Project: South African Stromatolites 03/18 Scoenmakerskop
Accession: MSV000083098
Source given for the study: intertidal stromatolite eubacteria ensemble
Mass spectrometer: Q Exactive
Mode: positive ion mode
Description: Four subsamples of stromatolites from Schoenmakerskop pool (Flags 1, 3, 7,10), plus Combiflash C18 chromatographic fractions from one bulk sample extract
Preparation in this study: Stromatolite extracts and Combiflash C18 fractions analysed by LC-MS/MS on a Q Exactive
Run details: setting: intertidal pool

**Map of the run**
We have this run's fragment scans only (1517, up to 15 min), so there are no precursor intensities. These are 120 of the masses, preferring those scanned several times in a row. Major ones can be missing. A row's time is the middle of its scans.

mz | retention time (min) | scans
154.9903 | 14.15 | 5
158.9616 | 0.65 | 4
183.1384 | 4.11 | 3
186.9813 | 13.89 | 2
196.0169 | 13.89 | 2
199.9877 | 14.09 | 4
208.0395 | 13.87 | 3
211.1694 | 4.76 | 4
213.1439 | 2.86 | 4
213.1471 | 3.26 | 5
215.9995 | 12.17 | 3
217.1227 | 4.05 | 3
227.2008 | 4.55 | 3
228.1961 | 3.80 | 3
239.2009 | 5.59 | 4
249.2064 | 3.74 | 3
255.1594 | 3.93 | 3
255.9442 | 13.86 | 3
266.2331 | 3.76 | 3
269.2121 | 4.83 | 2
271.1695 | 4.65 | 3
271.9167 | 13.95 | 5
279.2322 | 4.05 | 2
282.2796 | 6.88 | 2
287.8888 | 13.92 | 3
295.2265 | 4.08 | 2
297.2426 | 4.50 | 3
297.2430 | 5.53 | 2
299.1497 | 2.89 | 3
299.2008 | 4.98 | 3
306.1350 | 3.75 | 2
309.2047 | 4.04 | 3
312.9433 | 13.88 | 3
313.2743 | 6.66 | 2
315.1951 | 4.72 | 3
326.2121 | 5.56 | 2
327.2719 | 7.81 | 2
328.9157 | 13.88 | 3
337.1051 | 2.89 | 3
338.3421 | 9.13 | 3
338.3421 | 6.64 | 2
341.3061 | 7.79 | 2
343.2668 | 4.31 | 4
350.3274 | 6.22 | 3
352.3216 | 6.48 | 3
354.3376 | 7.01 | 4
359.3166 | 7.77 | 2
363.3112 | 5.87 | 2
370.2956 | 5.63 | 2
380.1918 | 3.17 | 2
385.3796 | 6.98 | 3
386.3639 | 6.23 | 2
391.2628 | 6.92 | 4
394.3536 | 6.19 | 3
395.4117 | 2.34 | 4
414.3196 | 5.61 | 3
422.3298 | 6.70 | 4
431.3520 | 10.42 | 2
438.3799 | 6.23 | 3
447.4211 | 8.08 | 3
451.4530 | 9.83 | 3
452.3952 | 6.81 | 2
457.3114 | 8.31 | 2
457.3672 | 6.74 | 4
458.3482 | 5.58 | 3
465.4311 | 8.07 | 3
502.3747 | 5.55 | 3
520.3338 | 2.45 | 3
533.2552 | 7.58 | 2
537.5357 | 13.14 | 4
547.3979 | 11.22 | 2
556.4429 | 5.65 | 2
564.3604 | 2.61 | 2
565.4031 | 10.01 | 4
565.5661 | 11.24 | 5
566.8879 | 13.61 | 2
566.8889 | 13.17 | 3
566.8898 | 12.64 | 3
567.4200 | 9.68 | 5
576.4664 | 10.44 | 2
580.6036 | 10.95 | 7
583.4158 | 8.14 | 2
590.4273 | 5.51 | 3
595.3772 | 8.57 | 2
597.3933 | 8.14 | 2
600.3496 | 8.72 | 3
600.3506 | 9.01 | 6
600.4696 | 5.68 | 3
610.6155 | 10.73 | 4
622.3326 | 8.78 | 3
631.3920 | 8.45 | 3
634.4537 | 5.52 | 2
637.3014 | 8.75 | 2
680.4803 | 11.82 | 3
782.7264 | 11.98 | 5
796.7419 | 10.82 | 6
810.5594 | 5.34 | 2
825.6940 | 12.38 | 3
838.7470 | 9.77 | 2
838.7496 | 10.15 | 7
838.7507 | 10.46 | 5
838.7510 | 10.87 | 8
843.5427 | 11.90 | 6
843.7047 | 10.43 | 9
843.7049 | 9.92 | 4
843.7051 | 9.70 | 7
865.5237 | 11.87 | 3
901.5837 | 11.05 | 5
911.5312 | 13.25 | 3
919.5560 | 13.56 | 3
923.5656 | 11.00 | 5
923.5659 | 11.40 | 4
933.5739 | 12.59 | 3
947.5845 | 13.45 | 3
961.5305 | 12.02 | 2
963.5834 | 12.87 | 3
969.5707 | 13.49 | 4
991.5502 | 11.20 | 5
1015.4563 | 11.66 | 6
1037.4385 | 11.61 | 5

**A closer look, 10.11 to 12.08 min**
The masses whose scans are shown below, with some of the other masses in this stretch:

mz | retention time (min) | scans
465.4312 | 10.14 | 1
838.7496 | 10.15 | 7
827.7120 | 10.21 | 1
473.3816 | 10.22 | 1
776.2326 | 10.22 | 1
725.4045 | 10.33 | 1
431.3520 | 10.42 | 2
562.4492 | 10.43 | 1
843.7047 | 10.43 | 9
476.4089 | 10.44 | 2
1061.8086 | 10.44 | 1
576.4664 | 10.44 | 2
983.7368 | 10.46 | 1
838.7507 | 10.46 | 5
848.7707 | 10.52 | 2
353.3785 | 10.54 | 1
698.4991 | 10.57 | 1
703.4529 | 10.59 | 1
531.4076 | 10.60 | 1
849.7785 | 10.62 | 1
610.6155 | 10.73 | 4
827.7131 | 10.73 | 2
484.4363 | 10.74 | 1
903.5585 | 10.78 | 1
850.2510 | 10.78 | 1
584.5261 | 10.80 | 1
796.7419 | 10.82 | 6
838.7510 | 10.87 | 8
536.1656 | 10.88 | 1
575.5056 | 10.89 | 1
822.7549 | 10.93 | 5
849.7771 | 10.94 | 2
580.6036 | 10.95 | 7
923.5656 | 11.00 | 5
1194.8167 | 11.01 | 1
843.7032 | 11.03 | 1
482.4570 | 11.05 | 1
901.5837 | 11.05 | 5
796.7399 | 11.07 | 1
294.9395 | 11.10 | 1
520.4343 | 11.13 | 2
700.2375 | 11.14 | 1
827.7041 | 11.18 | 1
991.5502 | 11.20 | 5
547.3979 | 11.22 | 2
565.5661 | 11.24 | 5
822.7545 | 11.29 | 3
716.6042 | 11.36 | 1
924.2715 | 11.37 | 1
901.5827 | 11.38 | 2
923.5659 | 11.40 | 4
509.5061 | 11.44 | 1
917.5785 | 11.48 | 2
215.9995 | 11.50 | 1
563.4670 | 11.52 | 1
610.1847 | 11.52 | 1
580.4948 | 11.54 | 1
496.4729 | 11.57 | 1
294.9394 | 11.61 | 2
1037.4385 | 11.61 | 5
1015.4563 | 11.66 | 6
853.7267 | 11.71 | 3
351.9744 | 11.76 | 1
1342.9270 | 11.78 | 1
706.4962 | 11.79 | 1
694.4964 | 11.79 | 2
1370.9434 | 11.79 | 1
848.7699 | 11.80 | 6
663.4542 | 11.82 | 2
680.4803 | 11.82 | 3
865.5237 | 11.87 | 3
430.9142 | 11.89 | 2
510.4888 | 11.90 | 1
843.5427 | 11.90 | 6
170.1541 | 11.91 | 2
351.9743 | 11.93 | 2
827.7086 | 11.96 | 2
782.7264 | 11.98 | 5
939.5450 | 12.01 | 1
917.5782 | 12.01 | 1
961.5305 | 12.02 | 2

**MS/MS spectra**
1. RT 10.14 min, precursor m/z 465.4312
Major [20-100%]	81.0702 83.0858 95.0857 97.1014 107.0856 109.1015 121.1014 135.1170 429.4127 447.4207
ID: Ion formula C30H57O3+; adduct and structure open. (p = 0.97). Class: Fatty Acyls.
Peak assignments: m/z 81.0702 C6H9+; m/z 83.0858 C6H11+; m/z 95.0857 C7H11+; m/z 97.1014 C7H13+; m/z 107.0856 C8H11+; m/z 109.1015 C8H13+; m/z 121.1014 C9H13+; m/z 135.1170 C10H15+; m/z 447.4207 C30H55O2+ (H2O lost)

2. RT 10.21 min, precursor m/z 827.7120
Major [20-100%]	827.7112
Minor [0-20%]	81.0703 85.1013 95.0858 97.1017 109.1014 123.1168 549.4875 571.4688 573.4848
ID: Best ion formula, uncertain: C51H96NaO6+.
Peak assignments: m/z 81.0703 C6H9+; m/z 85.1013 C6H13+; m/z 95.0858 C7H11+; m/z 97.1017 C7H13+; m/z 109.1014 C8H13+; m/z 123.1168 C9H15+; m/z 571.4688 C35H64NaO4+; m/z 573.4848 C35H66NaO4+; m/z 827.7112 C51H96NaO6+ precursor

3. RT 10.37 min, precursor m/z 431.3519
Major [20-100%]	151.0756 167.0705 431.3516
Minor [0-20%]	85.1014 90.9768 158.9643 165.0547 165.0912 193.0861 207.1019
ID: Best ion formula, uncertain: C28H47O3+. (p = 0.78).
Peak assignments: m/z 85.1014 C6H13+; m/z 151.0756 C9H11O2+; m/z 165.0547 C9H9O3+; m/z 165.0912 C10H13O2+; m/z 167.0705 C9H11O3+; m/z 193.0861 C11H13O3+; m/z 207.1019 C12H15O3+; m/z 431.3516 C28H47O3+ precursor

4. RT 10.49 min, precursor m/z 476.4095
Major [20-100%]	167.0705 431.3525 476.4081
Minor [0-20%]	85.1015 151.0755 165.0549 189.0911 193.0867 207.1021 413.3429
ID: Neutral losses: C2H7N to 431.3525. Candidate ion formulas, none certain: C30H54NO3+ 0.84. If right, neutral C30H53NO3, [M+H]+. Assuming C30H54NO3+: fragments: 431.3525 C28H47O3+, 413.3429 C28H45O2+, 207.1021 C12H15O3+, 193.0867 C11H13O3+, 189.0911 C12H13O2+, 167.0705 C9H11O3+, 165.0549 C9H9O3+, 151.0755 C9H11O2+, 85.1015 C6H13+.

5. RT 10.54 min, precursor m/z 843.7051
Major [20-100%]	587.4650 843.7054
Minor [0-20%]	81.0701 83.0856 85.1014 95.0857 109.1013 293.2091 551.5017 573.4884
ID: Best ion formula, uncertain: C51H96NaO7+.
Peak assignments: m/z 81.0701 C6H9+; m/z 83.0856 C6H11+; m/z 85.1014 C6H13+; m/z 95.0857 C7H11+; m/z 109.1013 C8H13+; m/z 293.2091 C16H30NaO3+; m/z 587.4650 C35H64NaO5+; m/z 843.7054 C51H96NaO7+ precursor

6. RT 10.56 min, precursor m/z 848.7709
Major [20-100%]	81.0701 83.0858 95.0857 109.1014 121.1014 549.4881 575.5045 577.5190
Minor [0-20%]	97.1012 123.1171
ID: Level 3: TG 50:2 | C53H98O6 | [M+NH4]+.
Peak assignments: m/z 81.0701 C6H9+; m/z 83.0858 C6H11+; m/z 95.0857 C7H11+; m/z 97.1012 C7H13+; m/z 109.1014 C8H13+; m/z 121.1014 C9H13+; m/z 123.1171 C9H15+; m/z 549.4881 C35H65O4+; m/z 575.5045 C37H67O4+; m/z 577.5190 C37H69O4+

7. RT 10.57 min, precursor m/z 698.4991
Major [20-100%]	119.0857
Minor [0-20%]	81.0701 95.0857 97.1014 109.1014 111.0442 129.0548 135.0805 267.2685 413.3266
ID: Tentatively CCCCCCCCCCCCCCCCCC(=O)OCC(O)C1OC(c2ccc(C)c(C)c2)OC2COC(c3ccc(C)c(C)c3)OC21 or a related isomer (C42H64O7, [M+NH4]+). (p = 0.57).
Peak assignments: m/z 81.0701 C6H9+; m/z 95.0857 C7H11+; m/z 97.1014 C7H13+; m/z 109.1014 C8H13+; m/z 111.0442 C6H7O2+; m/z 119.0857 C9H11+; m/z 129.0548 C6H9O3+; m/z 135.0805 C9H11O+; m/z 267.2685 C18H35O+; m/z 413.3266 C24H45O5+

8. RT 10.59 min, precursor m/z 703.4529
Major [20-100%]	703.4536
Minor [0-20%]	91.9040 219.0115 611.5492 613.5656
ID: Comes out with scan 7, and together they fit one molecule, C42H64O7, as [M+NH4]+ there and [M+Na]+ here. The ion is then C42H64NaO7+.

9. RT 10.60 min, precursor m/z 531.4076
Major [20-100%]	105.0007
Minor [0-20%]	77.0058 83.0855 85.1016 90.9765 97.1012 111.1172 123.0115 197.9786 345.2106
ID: Likely formula C30H58O5S ([M+H]+, ion C30H59O5S+). (p = 0.97). Class: Carboxylic acids and derivatives.
Possible structures for C30H58O5S [M+H]+ (probability): Didodecyl 3,3'-sulphinylbispropionate, CCCCCCCCCCCCOC(=O)CC[S+]([O-])CCC(=O)OCCCCCCCCCCCC: 0.44; CCCCCCCCCCCCOC(=O)CCSCCC(=O)OCCCCCCC(O)CCCCC: 0.04; CCCCCCCCCCCCOC(=O)CCSCC(O)C(=O)OCCCCCCCCCCCC: 0.03; CCCCCCCCCCCCOC(=O)CCSCCC(=O)OCCCCCCCCCCCCO (in silico): 0.03; none of these: 0.46
Peak assignments: m/z 77.0058 C2H5OS+; m/z 85.1016 C6H13+; m/z 97.1012 C7H13+; m/z 105.0007 C3H5O2S+; m/z 111.1172 C8H15+; m/z 123.0115 C3H7O3S+; m/z 345.2106 C18H33O4S+ (C12H26O lost)

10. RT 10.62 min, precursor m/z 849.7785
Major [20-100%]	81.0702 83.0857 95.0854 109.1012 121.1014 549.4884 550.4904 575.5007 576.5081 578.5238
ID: Ion formula C53H102NO6+; adduct and structure open. (p = 0.93) Class: Glycerolipids. What was isolated is the M+1 isotope of that ion.

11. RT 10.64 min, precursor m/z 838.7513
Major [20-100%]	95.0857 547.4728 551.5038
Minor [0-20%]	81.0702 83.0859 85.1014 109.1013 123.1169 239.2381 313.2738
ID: Best ion formula, uncertain: C51H100NO7+.
Peak assignments: m/z 81.0702 C6H9+; m/z 83.0859 C6H11+; m/z 85.1014 C6H13+; m/z 95.0857 C7H11+; m/z 109.1013 C8H13+; m/z 123.1169 C9H15+; m/z 239.2381 C16H31O+; m/z 313.2738 C19H37O3+; m/z 551.5038 C35H67O4+

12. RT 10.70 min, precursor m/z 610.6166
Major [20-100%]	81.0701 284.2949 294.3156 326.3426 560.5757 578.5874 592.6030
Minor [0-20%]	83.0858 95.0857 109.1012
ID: Likely formula C39H79NO3 ([M+H]+, ion C39H80NO3+). (p = 1.00). Class: Sphingolipids.
Peak assignments: m/z 81.0701 C6H9+; m/z 83.0858 C6H11+; m/z 95.0857 C7H11+; m/z 109.1012 C8H13+; m/z 284.2949 C18H38NO+; m/z 294.3156 C20H40N+; m/z 326.3426 C21H44NO+; m/z 560.5757 C38H74NO+; m/z 578.5874 C38H76NO2+ (CH4O lost); m/z 592.6030 C39H78NO2+ (H2O lost)

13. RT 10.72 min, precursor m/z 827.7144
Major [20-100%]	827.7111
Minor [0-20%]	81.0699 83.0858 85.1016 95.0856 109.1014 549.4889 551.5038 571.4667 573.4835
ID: Ion formula C51H96NaO6+; adduct and structure open. (p = 0.96). Class: Glycerolipids.
Peak assignments: m/z 81.0699 C6H9+; m/z 83.0858 C6H11+; m/z 85.1016 C6H13+; m/z 95.0856 C7H11+; m/z 109.1014 C8H13+; m/z 549.4889 C35H65O4+; m/z 573.4835 C35H66NaO4+; m/z 827.7111 C51H96NaO6+ precursor

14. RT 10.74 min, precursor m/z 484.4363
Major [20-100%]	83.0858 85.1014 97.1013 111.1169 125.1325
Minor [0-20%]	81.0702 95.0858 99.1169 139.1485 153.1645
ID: Best ion formula, uncertain: C29H58NO4+. (p = 0.50).
Peak assignments: m/z 81.0702 C6H9+; m/z 83.0858 C6H11+; m/z 85.1014 C6H13+; m/z 95.0858 C7H11+; m/z 97.1013 C7H13+; m/z 111.1169 C8H15+; m/z 125.1325 C9H17+; m/z 139.1485 C10H19+; m/z 153.1645 C11H21+

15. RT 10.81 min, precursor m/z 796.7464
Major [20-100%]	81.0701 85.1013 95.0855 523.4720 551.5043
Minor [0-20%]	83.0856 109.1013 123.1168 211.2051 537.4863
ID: Small ions: 123.1168 C9H15+, 109.1013 C8H13+, 95.0855 C7H11+, 85.1013 C6H13+, 83.0856 C6H11+, 81.0701 C6H9+.

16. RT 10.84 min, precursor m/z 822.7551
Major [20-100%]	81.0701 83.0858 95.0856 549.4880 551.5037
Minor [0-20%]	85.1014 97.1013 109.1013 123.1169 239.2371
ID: Lipid: TG 48:1 (C51H96O6, [M+NH4]+). Sum composition; the individual chains are not resolved.
Peak assignments: m/z 81.0701 C6H9+; m/z 83.0858 C6H11+; m/z 85.1014 C6H13+; m/z 95.0856 C7H11+; m/z 97.1013 C7H13+; m/z 109.1013 C8H13+; m/z 123.1169 C9H15+; m/z 239.2371 C16H31O+; m/z 549.4880 C35H65O4+; m/z 551.5037 C35H67O4+

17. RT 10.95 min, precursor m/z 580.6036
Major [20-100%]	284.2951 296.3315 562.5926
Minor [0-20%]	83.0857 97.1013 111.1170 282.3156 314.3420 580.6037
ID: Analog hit: Cer 38:0;O2 | [M+H]+ | delta -15.9949 | -O. Ion C38H78NO2+, neutral C38H77NO2. Treat the relationship as a lead only.
Peak assignments: m/z 97.1013 C7H13+; m/z 111.1170 C8H15+; m/z 282.3156 C19H40N+; m/z 284.2951 C18H38NO+; m/z 296.3315 C20H42N+; m/z 314.3420 C20H44NO+; m/z 562.5926 C38H76NO+ (H2O lost); m/z 580.6037 C38H78NO2+ precursor

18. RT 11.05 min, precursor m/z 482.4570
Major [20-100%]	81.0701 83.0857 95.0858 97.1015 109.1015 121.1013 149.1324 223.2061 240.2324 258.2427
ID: Best ion formula, uncertain: C30H60NO3+. Another ion of the same compound would help confirm this. (p = 0.57).
Peak assignments: m/z 81.0701 C6H9+; m/z 83.0857 C6H11+; m/z 95.0858 C7H11+; m/z 97.1015 C7H13+; m/z 109.1015 C8H13+; m/z 121.1013 C9H13+; m/z 149.1324 C11H17+; m/z 223.2061 C15H27O+; m/z 240.2324 C15H30NO+; m/z 258.2427 C15H32NO2+

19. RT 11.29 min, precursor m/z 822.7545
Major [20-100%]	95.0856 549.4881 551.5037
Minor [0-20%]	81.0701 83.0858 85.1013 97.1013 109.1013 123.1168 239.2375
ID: [M+NH4]+ of TG 48:1, C51H96O6 (rule-based lipid annotation).
Peak assignments: m/z 81.0701 C6H9+; m/z 83.0858 C6H11+; m/z 85.1013 C6H13+; m/z 95.0856 C7H11+; m/z 97.1013 C7H13+; m/z 109.1013 C8H13+; m/z 123.1168 C9H15+; m/z 239.2375 C16H31O+; m/z 549.4881 C35H65O4+; m/z 551.5037 C35H67O4+

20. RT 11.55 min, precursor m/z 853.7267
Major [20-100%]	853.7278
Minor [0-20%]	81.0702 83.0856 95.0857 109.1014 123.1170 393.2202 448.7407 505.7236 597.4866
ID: Likely formula C53H98O6 ([M+Na]+, ion C53H98NaO6+). (p = 0.89). Class: Glycerolipids. A better scan would help confirm this.
Peak assignments: m/z 81.0702 C6H9+; m/z 83.0856 C6H11+; m/z 95.0857 C7H11+; m/z 109.1014 C8H13+; m/z 123.1170 C9H15+; m/z 597.4866 C37H66NaO4+; m/z 853.7278 C53H98NaO6+ precursor

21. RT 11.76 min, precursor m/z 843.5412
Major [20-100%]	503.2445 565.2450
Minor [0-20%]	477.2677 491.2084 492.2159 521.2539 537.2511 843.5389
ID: Likely formula C53H70N4O5 ([M+H]+, ion C53H71N4O5+). (p = 0.78). Class: Tetrapyrroles and derivatives.
Possible structures for C53H70N4O5 [M+H]+ (probability): Aristophyll-C, C=Cc1c(C)c2cc3nc(c4c5[nH]c(cc6nc(cc1[nH]2)C(C)=C6CC)c(C)c5C(=O)OC4=O)C(CCC(=O)OCC=C(C)CCCC(C)CCCC(C)CCCC(C)C)C3C: 0.39; C=CC1=C(C)c2cc3[nH]c(c4c5[nH]c(cc6nc(cc1n2)C(C)=C6CC)c(C)c5C(=O)OC4=O)C(CCC(=O)OCC(C)=CCCC(C)CCCC(C)CCCC(C)CC)C3C: 0.05; none of these: 0.56
Peak assignments: m/z 491.2084 C30H27N4O3+; m/z 503.2445 C32H31N4O2+; m/z 521.2539 C32H33N4O3+; m/z 565.2450 C33H33N4O5+; m/z 843.5389 C53H71N4O5+ precursor

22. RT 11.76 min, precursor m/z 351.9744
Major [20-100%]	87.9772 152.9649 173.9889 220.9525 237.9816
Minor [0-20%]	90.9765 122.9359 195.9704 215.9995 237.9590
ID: Likely inorganic or metal-containing ion. (p = 0.80)

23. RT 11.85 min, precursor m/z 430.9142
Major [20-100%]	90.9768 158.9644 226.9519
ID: Likely salt cluster ion. (p = 0.84)

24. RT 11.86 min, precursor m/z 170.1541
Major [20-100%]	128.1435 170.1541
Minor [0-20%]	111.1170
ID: Likely formula C10H19NO ([M+H]+, ion C10H20NO+). (p = 0.92).
Peak assignments: m/z 111.1170 C8H15+ (C2H5NO lost); m/z 128.1435 C8H18N+ (C2H2O lost); m/z 170.1541 C10H20NO+ precursor

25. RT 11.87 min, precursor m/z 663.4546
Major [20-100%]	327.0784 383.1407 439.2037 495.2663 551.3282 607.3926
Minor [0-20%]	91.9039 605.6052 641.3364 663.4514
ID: Neutral formula C42H63O4P ([M+H]+); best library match Tris(2,4-di-tert-butylphenyl)phosphate, SMILES c1(C(C)(C)C)ccc(OP(=O)(Oc2ccc(C(C)(C)C)cc2C(C)(C)C)Oc2ccc(C(C)(C)C)cc2C(C)(C)C)c(C(C)(C)C)c1. Regioisomers cannot be ruled out by MS2.
Peak assignments: m/z 383.1407 C22H24O4P+; m/z 439.2037 C26H32O4P+; m/z 495.2663 C30H40O4P+ (C12H24 lost); m/z 551.3282 C34H48O4P+ (C8H16 lost); m/z 607.3926 C38H56O4P+ (C4H8 lost); m/z 663.4514 C42H64O4P+ precursor

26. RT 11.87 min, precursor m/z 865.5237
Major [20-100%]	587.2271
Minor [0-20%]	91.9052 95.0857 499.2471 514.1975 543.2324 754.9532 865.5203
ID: Comes out with scan 21, and the two masses fit one molecule, C53H70N4O5, as [M+H]+ there and [M+Na]+ here. The ion is then C53H70N4NaO5+.

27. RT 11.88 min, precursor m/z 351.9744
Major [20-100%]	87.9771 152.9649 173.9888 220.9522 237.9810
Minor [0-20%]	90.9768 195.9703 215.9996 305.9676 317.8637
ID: Likely inorganic or metal-containing ion. (p = 0.80)

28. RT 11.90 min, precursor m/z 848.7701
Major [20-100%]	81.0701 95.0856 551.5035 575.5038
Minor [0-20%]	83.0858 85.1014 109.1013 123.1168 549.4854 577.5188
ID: Level 3: TG 50:2 | C53H98O6 | [M+NH4]+. Sum composition; the individual chains are not resolved.
Peak assignments: m/z 81.0701 C6H9+; m/z 83.0858 C6H11+; m/z 85.1014 C6H13+; m/z 95.0856 C7H11+; m/z 109.1013 C8H13+; m/z 123.1168 C9H15+; m/z 551.5035 C35H67O4+; m/z 575.5038 C37H67O4+; m/z 577.5188 C37H69O4+

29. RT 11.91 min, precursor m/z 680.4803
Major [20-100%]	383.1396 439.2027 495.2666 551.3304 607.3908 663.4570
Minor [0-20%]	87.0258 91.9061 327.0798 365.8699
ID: Comes out with scan 25, and together they fit one molecule, C42H63O4P, as [M+H]+ there and [M+NH4]+ here. Likely Tris(2,4-di-tert-butylphenyl)phosphate, CC(C)(C)c1ccc(OP(=O)(Oc2ccc(C(C)(C)C)cc2C(C)(C)C)Oc2ccc(C(C)(C)C)cc2C(C)(C)C)c(C(C)(C)C)c1 (C42H63O4P, [M+NH4]+). (p = 0.84). Class: Organic phosphoric acids and derivatives.
Possible structures for C42H63O4P [M+NH4]+ (probability): Tris(2,4-di-tert-butylphenyl)phosphate, CC(C)(C)c1ccc(OP(=O)(Oc2ccc(C(C)(C)C)cc2C(C)(C)C)Oc2ccc(C(C)(C)C)cc2C(C)(C)C)c(C(C)(C)C)c1: 0.84; none of these: 0.16
Peak assignments: m/z 383.1396 C22H24O4P+; m/z 439.2027 C26H32O4P+; m/z 495.2666 C30H40O4P+ (C12H27N lost); m/z 551.3304 C34H48O4P+ (C8H19N lost); m/z 607.3908 C38H56O4P+ (C4H11N lost); m/z 663.4570 C42H64O4P+ (NH3 lost)

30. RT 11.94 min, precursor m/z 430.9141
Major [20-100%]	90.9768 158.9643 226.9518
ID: Likely salt cluster ion. (p = 0.84)

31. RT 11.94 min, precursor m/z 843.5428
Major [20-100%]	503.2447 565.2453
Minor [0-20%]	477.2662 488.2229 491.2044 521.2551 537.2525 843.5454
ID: Likely formula C53H70N4O5 ([M+H]+, ion C53H71N4O5+). (p = 0.78). Class: Tetrapyrroles and derivatives.
Possible structures for C53H70N4O5 [M+H]+ (probability): Aristophyll-C, C=Cc1c(C)c2cc3nc(c4c5[nH]c(cc6nc(cc1[nH]2)C(C)=C6CC)c(C)c5C(=O)OC4=O)C(CCC(=O)OCC=C(C)CCCC(C)CCCC(C)CCCC(C)C)C3C: 0.39; C=CC1=C(C)c2cc3[nH]c(c4c5[nH]c(cc6nc(cc1n2)C(C)=C6CC)c(C)c5C(=O)OC4=O)C(CCC(=O)OCC(C)=CCCC(C)CCCC(C)CCCC(C)CC)C3C: 0.05; none of these: 0.56
Peak assignments: m/z 503.2447 C32H31N4O2+; m/z 521.2551 C32H33N4O3+; m/z 565.2453 C33H33N4O5+; m/z 843.5454 C53H71N4O5+ precursor

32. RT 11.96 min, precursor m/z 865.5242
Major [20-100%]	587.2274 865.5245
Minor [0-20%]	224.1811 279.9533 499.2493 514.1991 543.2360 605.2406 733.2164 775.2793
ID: Comes out with scan 21, and together they fit one molecule, C53H70N4O5, as [M+H]+ there and [M+Na]+ here. That would make the ion C53H70N4NaO5+.
Peak assignments: m/z 514.1991 C32H29NNaO4+; m/z 543.2360 C32H32N4NaO3+; m/z 865.5245 C53H70N4NaO5+ precursor

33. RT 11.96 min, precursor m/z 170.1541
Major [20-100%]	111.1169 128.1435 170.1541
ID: Likely formula C10H19NO ([M+H]+, ion C10H20NO+). (p = 0.90).
Peak assignments: m/z 111.1169 C8H15+ (C2H5NO lost); m/z 128.1435 C8H18N+ (C2H2O lost); m/z 170.1541 C10H20NO+ precursor

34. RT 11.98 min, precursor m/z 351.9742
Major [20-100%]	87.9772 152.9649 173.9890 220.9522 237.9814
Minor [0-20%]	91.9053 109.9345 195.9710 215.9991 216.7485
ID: Likely inorganic or metal-containing ion. (p = 0.80)

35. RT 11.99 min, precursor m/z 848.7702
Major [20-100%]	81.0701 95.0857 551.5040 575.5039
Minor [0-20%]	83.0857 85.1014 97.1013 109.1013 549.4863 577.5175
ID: Lipid: TG 50:2 (C53H98O6, [M+NH4]+).
Peak assignments: m/z 81.0701 C6H9+; m/z 83.0857 C6H11+; m/z 85.1014 C6H13+; m/z 95.0857 C7H11+; m/z 97.1013 C7H13+; m/z 109.1013 C8H13+; m/z 549.4863 C35H65O4+; m/z 551.5040 C35H67O4+; m/z 575.5039 C37H67O4+; m/z 577.5175 C37H69O4+

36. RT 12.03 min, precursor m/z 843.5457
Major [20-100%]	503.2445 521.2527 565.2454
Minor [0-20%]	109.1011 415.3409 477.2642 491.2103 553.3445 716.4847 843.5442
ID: Best ion formula, uncertain: C53H71N4O5+. (p = 0.54).
Peak assignments: m/z 503.2445 C32H31N4O2+; m/z 565.2454 C33H33N4O5+; m/z 843.5442 C53H71N4O5+ precursor

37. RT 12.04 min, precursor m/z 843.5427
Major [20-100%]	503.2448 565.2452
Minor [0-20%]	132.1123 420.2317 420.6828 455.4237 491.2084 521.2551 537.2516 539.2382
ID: Best ion formula, uncertain: C53H71N4O5+. (p = 0.54).
Peak assignments: m/z 503.2448 C32H31N4O2+; m/z 521.2551 C32H33N4O3+; m/z 565.2452 C33H33N4O5+

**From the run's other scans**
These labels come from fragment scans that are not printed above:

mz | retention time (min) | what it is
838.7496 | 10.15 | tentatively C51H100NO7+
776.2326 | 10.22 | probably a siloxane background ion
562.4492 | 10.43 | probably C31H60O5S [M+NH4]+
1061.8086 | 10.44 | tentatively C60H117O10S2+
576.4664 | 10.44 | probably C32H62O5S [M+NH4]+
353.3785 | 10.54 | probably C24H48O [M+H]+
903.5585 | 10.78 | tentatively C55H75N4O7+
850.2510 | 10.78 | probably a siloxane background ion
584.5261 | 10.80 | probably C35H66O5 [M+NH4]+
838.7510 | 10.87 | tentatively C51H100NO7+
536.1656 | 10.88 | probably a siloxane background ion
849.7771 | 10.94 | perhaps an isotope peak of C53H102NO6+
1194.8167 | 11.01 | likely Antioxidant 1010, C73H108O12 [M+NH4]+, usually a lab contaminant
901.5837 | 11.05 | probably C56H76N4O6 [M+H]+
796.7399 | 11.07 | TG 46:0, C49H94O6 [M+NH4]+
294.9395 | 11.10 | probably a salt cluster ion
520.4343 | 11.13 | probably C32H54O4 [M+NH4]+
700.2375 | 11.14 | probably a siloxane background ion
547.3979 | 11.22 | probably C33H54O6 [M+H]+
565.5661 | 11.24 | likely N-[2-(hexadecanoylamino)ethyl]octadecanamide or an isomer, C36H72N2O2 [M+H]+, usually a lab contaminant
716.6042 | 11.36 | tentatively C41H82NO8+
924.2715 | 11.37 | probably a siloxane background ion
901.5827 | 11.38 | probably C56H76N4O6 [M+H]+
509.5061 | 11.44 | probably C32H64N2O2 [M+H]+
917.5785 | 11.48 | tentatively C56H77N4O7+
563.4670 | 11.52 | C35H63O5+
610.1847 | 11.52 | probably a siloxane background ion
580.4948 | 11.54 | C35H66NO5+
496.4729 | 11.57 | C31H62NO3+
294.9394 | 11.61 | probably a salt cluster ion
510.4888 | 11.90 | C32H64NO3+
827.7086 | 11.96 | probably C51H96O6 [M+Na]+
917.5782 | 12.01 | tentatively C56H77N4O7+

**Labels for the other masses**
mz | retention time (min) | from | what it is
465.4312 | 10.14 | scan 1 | C30H57O3+
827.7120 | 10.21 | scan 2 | tentatively C51H96NaO6+
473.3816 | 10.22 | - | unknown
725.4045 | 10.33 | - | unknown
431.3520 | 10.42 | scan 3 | tentatively C28H47O3+
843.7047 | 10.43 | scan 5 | tentatively C51H96NaO7+
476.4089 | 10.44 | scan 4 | unknown
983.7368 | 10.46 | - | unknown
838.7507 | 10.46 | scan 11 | tentatively C51H100NO7+
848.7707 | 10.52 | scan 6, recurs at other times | TG 50:2, C53H98O6 [M+NH4]+ (perhaps background, or a peak's tail)
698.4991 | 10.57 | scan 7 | tentatively CCCCCCCCCCCCCCCCCC(=O)OCC(O)C1OC(c2ccc(C)c(C)c2)OC2COC(c3ccc(C)c(C)c3)OC21 or an isomer, C42H64O7 [M+NH4]+
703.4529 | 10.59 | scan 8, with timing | probably [M+Na]+ of the molecule that gives 698.4991 (C42H64O7)
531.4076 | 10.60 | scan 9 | probably C30H58O5S [M+H]+
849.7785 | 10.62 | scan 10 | perhaps an isotope peak of C53H102NO6+
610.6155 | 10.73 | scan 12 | probably C39H79NO3 [M+H]+
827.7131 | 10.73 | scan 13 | C51H96NaO6+
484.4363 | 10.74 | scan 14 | tentatively C29H58NO4+
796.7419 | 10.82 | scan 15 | unknown
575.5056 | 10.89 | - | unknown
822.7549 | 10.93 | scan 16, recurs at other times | TG 48:1, C51H96O6 [M+NH4]+ (perhaps background, or a peak's tail)
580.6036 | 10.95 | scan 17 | probably C38H77NO2 [M+H]+
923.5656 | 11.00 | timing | probably [M+Na]+ of the molecule that gives 901.5837 (C56H76N4O6)
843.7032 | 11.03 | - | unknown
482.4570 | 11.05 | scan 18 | tentatively C30H60NO3+
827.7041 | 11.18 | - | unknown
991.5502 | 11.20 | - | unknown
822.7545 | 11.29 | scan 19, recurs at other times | TG 48:1, C51H96O6 [M+NH4]+ (perhaps background, or a peak's tail)
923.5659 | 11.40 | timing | probably [M+Na]+ of the molecule that gives 901.5827 (C56H76N4O6)
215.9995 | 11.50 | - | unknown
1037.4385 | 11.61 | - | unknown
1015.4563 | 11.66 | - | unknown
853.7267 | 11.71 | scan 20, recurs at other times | probably C53H98O6 [M+Na]+ (perhaps background, or a peak's tail)
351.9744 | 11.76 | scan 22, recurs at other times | probably an inorganic or metal-containing ion (perhaps background, or a peak's tail)
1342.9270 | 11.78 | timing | probably [2M+NH4]+ of the molecule that gives 663.4542 (putatively Tris(2,4-di-tert-butylphenyl)phosphate), usually a lab contaminant
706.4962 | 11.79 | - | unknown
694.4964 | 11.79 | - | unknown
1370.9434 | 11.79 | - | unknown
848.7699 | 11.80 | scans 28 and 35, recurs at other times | TG 50:2, C53H98O6 [M+NH4]+ (perhaps background, or a peak's tail)
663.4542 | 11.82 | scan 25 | putatively Tris(2,4-di-tert-butylphenyl)phosphate, C42H63O4P [M+H]+, usually a lab contaminant
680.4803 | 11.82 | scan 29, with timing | probably [M+NH4]+ of the molecule that gives 663.4542 (putatively Tris(2,4-di-tert-butylphenyl)phosphate), usually a lab contaminant
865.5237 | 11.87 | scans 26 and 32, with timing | probably [M+Na]+ of the molecule that gives 843.5427 (C53H70N4O5)
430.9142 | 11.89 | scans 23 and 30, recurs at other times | probably a salt cluster ion (perhaps background, or a peak's tail)
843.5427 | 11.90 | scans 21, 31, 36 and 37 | probably C53H70N4O5 [M+H]+
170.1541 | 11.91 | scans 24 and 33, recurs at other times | probably C10H19NO [M+H]+ (perhaps background, or a peak's tail)
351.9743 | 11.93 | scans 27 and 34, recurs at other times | probably an inorganic or metal-containing ion (perhaps background, or a peak's tail)
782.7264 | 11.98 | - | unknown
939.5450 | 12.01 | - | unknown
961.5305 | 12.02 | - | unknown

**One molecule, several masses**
- At 10.57 min, 2 masses probably come from one molecule, tentatively CCCCCCCCCCCCCCCCCC(=O)OCC(O)C1OC(c2ccc(C)c(C)c2)OC2COC(c3ccc(C)c(C)c3)OC21 or an isomer (C42H64O7): 698.4991 [M+NH4]+ and 703.4529 [M+Na]+.
- At 11.05 min, 2 masses probably come from one molecule, C56H76N4O6: 901.5837 [M+H]+ and 923.5656 [M+Na]+.
- At 11.38 min, 2 masses probably come from one molecule, C56H76N4O6: 901.5827 [M+H]+ and 923.5659 [M+Na]+.
- At 11.82 min, 3 masses probably come from one molecule, putatively Tris(2,4-di-tert-butylphenyl)phosphate (C42H63O4P), usually a lab contaminant: 663.4542 [M+H]+, 680.4803 [M+NH4]+ and 1342.9270 [2M+NH4]+.
- At 11.90 min, 2 masses probably come from one molecule, C53H70N4O5: 843.5427 [M+H]+ and 865.5237 [M+Na]+.